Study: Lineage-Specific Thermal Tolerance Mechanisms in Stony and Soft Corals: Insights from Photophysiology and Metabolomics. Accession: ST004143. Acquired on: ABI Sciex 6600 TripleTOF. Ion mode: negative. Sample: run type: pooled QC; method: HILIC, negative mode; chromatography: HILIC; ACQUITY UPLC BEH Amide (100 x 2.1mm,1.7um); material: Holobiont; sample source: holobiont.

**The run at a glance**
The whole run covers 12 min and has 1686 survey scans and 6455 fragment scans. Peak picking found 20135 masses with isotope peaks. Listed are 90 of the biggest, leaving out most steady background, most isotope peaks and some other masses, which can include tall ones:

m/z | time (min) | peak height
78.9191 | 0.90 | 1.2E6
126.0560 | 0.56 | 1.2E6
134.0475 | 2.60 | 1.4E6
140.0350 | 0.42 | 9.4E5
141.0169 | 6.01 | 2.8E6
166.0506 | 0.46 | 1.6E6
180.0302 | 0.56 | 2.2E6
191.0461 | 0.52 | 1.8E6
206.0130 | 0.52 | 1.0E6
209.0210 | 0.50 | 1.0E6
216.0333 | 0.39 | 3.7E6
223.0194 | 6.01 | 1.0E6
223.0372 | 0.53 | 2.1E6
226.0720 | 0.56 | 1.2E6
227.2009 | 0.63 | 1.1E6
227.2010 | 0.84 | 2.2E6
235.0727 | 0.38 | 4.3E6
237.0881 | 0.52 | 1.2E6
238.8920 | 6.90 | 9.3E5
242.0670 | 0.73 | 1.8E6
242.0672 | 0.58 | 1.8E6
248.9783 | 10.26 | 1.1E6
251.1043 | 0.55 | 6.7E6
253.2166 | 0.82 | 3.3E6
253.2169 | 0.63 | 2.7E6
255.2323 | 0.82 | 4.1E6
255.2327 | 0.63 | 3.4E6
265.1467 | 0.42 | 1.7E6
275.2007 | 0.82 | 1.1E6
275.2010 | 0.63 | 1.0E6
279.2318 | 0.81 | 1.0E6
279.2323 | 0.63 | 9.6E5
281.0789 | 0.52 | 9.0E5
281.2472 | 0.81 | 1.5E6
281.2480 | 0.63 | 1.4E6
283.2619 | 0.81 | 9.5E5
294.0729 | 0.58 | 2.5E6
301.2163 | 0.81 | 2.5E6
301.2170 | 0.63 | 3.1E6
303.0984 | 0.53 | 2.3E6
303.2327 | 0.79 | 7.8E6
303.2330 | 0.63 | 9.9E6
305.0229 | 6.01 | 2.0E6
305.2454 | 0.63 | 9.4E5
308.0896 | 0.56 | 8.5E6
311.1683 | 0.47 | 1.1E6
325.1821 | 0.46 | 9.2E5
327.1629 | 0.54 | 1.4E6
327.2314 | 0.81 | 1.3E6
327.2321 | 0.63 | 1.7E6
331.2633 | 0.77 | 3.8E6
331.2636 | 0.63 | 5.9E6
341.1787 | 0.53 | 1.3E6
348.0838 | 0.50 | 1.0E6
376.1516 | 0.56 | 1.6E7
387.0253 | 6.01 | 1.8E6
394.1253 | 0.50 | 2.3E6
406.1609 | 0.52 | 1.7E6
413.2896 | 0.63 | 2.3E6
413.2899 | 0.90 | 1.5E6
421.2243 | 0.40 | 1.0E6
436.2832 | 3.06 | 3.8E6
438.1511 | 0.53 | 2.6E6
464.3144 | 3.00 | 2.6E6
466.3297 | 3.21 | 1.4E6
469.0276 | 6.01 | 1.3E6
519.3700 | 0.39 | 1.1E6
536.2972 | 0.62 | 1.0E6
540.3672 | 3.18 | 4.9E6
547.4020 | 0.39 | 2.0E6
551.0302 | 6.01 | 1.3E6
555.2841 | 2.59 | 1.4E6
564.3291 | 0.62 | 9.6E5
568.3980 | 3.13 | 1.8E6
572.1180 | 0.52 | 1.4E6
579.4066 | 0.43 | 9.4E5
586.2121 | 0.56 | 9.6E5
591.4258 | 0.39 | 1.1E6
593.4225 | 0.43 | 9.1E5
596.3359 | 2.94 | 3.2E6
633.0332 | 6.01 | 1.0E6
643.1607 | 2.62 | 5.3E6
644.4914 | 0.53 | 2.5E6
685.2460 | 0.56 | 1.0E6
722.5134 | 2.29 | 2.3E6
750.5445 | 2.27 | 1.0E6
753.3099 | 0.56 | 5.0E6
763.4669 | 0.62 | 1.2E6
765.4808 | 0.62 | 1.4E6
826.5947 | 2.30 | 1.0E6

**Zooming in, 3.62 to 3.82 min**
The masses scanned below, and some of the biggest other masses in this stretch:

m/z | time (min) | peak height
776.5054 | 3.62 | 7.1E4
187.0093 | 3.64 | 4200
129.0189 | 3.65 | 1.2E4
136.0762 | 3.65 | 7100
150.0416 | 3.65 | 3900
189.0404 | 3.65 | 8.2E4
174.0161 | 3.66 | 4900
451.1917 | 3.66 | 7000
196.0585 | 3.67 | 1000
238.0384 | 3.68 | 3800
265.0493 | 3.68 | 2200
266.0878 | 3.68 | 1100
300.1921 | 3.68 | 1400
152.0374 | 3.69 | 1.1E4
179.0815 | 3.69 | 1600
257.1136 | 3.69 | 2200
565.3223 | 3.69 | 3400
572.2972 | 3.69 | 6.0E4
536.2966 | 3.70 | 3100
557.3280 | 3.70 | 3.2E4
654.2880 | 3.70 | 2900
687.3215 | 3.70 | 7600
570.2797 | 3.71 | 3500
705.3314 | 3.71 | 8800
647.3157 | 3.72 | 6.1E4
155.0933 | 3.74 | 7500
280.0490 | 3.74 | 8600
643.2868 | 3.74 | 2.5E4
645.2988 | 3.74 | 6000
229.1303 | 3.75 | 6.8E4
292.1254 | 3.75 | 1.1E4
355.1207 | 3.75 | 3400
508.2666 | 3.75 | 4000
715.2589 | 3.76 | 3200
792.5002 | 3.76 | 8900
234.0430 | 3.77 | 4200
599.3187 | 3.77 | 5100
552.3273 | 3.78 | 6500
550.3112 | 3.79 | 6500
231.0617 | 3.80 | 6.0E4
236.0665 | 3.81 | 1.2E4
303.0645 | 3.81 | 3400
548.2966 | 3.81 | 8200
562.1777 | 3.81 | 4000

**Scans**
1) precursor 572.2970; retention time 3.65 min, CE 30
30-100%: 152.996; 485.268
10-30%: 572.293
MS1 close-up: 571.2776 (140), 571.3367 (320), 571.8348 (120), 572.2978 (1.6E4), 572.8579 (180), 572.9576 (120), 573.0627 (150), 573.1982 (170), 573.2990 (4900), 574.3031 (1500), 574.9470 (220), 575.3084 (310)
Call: A weak lead: LPS 22:4, C28H48NO9P, [M-H]-.
Assigned peaks:
572.293: C28H47NO9P- (precursor)
485.268: C25H42O7P- loss of C3H5NO2
152.996: C3H6O5P-

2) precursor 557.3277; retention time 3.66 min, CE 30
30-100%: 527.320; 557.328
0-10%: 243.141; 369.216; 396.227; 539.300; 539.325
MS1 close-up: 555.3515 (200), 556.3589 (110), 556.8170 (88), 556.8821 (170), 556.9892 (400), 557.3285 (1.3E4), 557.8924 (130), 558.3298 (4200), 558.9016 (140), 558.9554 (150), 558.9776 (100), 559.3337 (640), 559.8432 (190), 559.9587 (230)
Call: Ion C25H45N6O8-, likely [M-H]- of C25H46N6O8; structure open.
Assigned peaks:
557.328: C25H45N6O8- (precursor)
527.320: C24H43N6O7- loss of CH2O

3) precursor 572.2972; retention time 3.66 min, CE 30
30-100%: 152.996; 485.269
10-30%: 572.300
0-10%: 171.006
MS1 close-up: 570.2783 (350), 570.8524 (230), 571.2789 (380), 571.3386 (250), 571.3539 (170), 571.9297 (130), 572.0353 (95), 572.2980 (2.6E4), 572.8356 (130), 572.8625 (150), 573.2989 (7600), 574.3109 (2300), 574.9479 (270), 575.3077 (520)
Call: A weak lead: LPS 22:4, C28H48NO9P, [M-H]-.
Assigned peaks:
572.300: C28H47NO9P- (precursor)
485.269: C25H42O7P- loss of C3H5NO2
171.006: C3H8O6P-
152.996: C3H6O5P-

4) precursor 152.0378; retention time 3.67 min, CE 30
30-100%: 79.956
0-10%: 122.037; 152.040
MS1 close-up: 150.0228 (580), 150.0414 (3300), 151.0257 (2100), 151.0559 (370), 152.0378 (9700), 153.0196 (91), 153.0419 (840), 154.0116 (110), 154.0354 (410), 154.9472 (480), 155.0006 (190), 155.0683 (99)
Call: Ion formula probably C4H10NO3S-.

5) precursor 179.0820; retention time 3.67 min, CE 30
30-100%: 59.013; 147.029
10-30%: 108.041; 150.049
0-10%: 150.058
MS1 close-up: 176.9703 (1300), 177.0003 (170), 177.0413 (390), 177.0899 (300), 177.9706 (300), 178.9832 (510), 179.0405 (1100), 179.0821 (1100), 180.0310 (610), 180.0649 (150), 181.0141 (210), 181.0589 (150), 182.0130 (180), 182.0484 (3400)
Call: The ion is C9H11N2O2-. A better scan would help confirm this. Some main peaks are unassigned, so the spectrum may be mixed. The spectrum may be mixed.

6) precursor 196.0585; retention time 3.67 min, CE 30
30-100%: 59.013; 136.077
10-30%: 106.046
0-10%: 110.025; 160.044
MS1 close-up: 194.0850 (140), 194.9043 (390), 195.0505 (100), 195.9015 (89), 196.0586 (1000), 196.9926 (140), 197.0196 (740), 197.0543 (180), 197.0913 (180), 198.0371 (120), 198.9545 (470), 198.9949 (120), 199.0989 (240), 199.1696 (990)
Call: By mass alone: 59.013 C2H3O2-. No formula scored well. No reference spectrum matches.

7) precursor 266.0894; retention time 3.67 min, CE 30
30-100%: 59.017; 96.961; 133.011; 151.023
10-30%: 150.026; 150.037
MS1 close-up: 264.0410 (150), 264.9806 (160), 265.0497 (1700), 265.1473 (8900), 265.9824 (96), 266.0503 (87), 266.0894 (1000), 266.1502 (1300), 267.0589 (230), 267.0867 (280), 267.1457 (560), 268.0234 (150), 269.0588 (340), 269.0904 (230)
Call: Ion C10H12N5O4-, likely [M-H]- of C10H13N5O4; structure open. Some main peaks are unassigned, so the spectrum may be mixed. The spectrum may be mixed.

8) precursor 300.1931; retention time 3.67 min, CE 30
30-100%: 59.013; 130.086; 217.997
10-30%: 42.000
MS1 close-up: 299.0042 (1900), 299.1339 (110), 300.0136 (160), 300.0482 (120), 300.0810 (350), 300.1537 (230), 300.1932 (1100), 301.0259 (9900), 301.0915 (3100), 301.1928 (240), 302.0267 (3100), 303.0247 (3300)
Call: The ion is C14H26N3O4-. A better scan would help confirm this. Some main peaks are unassigned, so the spectrum may be mixed.

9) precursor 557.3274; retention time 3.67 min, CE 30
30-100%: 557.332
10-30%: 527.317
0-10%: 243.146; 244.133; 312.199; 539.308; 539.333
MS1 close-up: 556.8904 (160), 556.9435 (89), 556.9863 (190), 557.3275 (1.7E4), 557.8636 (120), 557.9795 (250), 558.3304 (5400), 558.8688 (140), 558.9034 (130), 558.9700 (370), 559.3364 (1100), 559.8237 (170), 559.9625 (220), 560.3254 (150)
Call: Ion C25H45N6O8-, likely [M-H]- of C25H46N6O8; structure open. A better scan would help confirm this.
Assigned peaks:
557.332: C25H45N6O8- (precursor)
527.317: C24H43N6O7- loss of CH2O
243.146: C10H19N4O3-

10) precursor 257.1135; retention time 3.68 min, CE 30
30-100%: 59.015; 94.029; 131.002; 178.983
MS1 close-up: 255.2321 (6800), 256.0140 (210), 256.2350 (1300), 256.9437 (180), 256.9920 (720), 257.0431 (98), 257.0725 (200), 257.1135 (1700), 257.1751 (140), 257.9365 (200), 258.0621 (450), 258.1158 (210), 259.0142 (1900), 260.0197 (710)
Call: Ion formula probably C11H17N2O5-.
Assigned peaks:
94.029: C5H4NO-
59.015: C2H3O2-

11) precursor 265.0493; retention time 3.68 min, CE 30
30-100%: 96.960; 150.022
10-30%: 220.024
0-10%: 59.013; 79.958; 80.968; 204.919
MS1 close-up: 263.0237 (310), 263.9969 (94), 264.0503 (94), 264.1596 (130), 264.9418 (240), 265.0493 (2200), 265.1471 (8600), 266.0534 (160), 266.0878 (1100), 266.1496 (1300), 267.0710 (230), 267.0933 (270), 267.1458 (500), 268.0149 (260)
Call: By mass alone: 59.013 C2H3O2-. Candidate ion formulas, none certain: C8H13N2O6S-, score 0.37. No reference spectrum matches. The spectrum may be mixed.

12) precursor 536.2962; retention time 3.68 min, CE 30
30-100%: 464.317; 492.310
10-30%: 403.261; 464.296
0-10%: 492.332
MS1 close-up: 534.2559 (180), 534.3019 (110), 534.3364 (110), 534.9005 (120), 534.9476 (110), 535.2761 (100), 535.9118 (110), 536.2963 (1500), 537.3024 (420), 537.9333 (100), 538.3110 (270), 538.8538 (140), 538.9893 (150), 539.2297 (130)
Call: Neutral losses: CO2 to 492.310. Candidate ion formulas, none certain: C27H42N3O8-, score 0.19. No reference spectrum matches.

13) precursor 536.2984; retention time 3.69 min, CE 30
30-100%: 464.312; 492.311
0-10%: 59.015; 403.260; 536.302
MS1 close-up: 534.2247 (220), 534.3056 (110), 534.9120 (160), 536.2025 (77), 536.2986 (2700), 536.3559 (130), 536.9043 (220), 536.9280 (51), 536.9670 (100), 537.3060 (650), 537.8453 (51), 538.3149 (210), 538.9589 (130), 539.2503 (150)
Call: Neutral losses: CO2 to 492.311. Candidate ion formulas, none certain: C25H47NO9P-, score 0.78. The first would be C25H48NO9P as [M-H]-. If C25H47NO9P-: peaks explained: 492.311 C24H47NO7P-, 464.312 C23H47NO6P-, 403.260 C21H40O5P-. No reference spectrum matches.

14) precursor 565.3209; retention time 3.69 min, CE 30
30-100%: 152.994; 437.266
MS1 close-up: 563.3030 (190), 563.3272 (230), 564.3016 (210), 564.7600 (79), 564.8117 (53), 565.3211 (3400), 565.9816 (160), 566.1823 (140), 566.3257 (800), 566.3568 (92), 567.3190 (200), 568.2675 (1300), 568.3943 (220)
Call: Ion formula probably C27H49O12-. This ion alone may not settle the call. Some main peaks are unassigned, so the spectrum may be mixed.

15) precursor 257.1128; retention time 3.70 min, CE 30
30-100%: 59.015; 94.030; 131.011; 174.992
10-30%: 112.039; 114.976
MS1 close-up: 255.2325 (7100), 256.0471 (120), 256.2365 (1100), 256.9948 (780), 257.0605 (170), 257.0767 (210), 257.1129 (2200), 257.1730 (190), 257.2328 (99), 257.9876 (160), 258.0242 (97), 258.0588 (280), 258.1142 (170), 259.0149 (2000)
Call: Candidate ion formulas, none certain: C11H17N2O5-, score 0.72. The first would be C11H18N2O5 as [M-H]-. If C11H17N2O5-: fragments: 131.011 C3H3N2O4-, 112.039 C5H6NO2-, 94.030 C5H4NO-, 59.015 C2H3O2-. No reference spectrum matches.

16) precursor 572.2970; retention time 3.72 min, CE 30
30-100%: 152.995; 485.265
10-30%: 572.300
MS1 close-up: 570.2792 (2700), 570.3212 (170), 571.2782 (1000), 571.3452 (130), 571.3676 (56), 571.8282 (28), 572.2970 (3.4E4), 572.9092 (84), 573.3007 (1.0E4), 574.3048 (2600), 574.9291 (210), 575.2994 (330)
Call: A weak lead: LPS 22:4, C28H48NO9P, [M-H]-.
Assigned peaks:
572.300: C28H47NO9P- (precursor)
485.265: C25H42O7P- loss of C3H5NO2
152.995: C3H6O5P-

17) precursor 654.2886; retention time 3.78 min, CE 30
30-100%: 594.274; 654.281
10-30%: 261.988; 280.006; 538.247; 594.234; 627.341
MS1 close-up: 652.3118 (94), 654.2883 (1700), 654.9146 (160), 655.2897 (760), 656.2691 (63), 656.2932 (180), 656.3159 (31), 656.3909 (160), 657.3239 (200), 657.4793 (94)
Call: Candidate ion formulas, none certain: C28H49NO14P-, score 0.31. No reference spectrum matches.

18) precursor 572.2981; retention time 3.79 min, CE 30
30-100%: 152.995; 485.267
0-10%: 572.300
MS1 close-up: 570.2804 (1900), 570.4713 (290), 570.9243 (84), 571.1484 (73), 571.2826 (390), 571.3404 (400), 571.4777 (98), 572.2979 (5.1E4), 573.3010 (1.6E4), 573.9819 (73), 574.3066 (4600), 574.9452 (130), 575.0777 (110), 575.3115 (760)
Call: A weak lead: LPS 22:4, C28H48NO9P, [M-H]-.
Assigned peaks:
572.300: C28H47NO9P- (precursor)
485.267: C25H42O7P- loss of C3H5NO2
152.995: C3H6O5P-

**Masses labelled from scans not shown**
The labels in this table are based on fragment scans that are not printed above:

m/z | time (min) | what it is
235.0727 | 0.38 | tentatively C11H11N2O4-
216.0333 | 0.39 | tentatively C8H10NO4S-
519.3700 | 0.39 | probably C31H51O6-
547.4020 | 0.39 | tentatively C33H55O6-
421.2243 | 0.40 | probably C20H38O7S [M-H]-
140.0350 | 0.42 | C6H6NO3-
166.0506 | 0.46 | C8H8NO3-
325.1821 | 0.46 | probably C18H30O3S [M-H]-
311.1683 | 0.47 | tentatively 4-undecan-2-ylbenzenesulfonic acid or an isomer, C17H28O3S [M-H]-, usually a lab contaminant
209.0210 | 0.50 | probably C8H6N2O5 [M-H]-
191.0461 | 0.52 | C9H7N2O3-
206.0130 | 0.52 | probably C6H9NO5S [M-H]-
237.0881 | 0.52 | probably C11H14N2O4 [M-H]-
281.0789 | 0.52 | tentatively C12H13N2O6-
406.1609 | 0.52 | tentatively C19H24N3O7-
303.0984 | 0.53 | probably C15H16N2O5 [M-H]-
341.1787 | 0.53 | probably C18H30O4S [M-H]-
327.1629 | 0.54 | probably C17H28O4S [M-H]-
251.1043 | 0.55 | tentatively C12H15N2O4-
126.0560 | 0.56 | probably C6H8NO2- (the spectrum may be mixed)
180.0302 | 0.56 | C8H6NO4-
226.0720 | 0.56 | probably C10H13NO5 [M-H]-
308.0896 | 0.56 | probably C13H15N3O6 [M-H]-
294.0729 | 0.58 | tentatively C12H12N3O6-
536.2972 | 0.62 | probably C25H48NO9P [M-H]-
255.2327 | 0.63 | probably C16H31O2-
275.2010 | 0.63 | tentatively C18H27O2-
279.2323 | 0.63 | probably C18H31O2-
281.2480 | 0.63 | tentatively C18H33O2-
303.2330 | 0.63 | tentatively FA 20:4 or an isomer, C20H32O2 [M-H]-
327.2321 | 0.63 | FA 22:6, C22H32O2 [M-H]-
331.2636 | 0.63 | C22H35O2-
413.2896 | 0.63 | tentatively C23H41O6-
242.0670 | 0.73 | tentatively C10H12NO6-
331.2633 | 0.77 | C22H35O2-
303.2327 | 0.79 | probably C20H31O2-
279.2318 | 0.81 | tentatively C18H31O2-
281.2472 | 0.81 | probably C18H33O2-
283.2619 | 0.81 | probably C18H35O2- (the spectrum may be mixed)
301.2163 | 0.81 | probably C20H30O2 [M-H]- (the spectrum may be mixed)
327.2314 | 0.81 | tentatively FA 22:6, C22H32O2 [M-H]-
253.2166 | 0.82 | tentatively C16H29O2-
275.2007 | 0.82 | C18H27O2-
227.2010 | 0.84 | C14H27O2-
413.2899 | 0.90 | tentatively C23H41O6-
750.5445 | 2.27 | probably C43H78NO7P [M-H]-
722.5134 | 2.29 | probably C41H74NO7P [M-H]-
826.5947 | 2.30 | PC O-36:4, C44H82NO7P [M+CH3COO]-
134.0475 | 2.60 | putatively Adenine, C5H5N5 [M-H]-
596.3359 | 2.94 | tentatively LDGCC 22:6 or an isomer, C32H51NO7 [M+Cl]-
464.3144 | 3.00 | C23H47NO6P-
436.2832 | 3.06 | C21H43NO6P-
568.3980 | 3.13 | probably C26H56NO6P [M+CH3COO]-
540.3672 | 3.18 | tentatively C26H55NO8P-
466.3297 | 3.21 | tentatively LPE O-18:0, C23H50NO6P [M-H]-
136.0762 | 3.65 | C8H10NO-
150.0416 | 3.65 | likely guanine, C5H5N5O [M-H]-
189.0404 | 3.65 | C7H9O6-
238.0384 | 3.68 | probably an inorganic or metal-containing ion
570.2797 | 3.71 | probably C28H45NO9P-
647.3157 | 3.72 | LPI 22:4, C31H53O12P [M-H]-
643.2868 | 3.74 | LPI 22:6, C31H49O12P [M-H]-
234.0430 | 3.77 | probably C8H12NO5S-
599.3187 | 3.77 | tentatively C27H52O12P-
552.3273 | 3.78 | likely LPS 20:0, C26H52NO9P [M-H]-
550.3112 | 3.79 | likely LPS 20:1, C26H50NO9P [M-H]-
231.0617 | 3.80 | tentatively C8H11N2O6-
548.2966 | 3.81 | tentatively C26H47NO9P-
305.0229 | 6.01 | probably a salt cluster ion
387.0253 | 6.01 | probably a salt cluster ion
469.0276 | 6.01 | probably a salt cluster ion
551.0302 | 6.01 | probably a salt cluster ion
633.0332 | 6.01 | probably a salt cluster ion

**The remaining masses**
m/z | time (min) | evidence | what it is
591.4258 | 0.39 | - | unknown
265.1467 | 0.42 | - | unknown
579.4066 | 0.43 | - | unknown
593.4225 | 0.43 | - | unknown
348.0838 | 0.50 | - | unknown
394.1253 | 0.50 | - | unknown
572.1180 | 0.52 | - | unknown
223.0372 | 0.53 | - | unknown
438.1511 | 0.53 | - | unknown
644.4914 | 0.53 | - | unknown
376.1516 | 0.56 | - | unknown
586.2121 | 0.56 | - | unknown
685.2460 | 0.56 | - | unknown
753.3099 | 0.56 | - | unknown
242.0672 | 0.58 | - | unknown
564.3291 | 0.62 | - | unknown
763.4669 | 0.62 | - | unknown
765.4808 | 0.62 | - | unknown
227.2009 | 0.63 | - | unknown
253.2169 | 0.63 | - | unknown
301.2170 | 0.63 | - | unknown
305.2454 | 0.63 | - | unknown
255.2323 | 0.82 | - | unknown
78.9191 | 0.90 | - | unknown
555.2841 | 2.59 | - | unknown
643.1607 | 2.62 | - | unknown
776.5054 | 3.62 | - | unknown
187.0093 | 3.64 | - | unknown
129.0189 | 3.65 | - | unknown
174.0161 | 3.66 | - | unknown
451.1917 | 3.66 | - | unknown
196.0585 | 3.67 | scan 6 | unknown
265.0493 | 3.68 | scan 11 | unknown
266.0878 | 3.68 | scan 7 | probably C10H13N5O4 [M-H]- (the spectrum may be mixed)
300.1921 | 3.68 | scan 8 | probably C14H26N3O4- (the spectrum may be mixed)
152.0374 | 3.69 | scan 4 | tentatively C4H10NO3S-
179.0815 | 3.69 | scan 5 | probably C9H11N2O2- (the spectrum may be mixed)
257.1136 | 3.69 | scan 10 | tentatively C11H17N2O5-
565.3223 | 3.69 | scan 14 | tentatively C27H49O12- (the spectrum may be mixed)
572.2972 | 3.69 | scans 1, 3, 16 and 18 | tentatively LPS 22:4, C28H48NO9P [M-H]-
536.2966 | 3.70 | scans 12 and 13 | unknown
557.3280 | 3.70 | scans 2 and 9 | probably C25H46N6O8 [M-H]-
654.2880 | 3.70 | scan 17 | unknown
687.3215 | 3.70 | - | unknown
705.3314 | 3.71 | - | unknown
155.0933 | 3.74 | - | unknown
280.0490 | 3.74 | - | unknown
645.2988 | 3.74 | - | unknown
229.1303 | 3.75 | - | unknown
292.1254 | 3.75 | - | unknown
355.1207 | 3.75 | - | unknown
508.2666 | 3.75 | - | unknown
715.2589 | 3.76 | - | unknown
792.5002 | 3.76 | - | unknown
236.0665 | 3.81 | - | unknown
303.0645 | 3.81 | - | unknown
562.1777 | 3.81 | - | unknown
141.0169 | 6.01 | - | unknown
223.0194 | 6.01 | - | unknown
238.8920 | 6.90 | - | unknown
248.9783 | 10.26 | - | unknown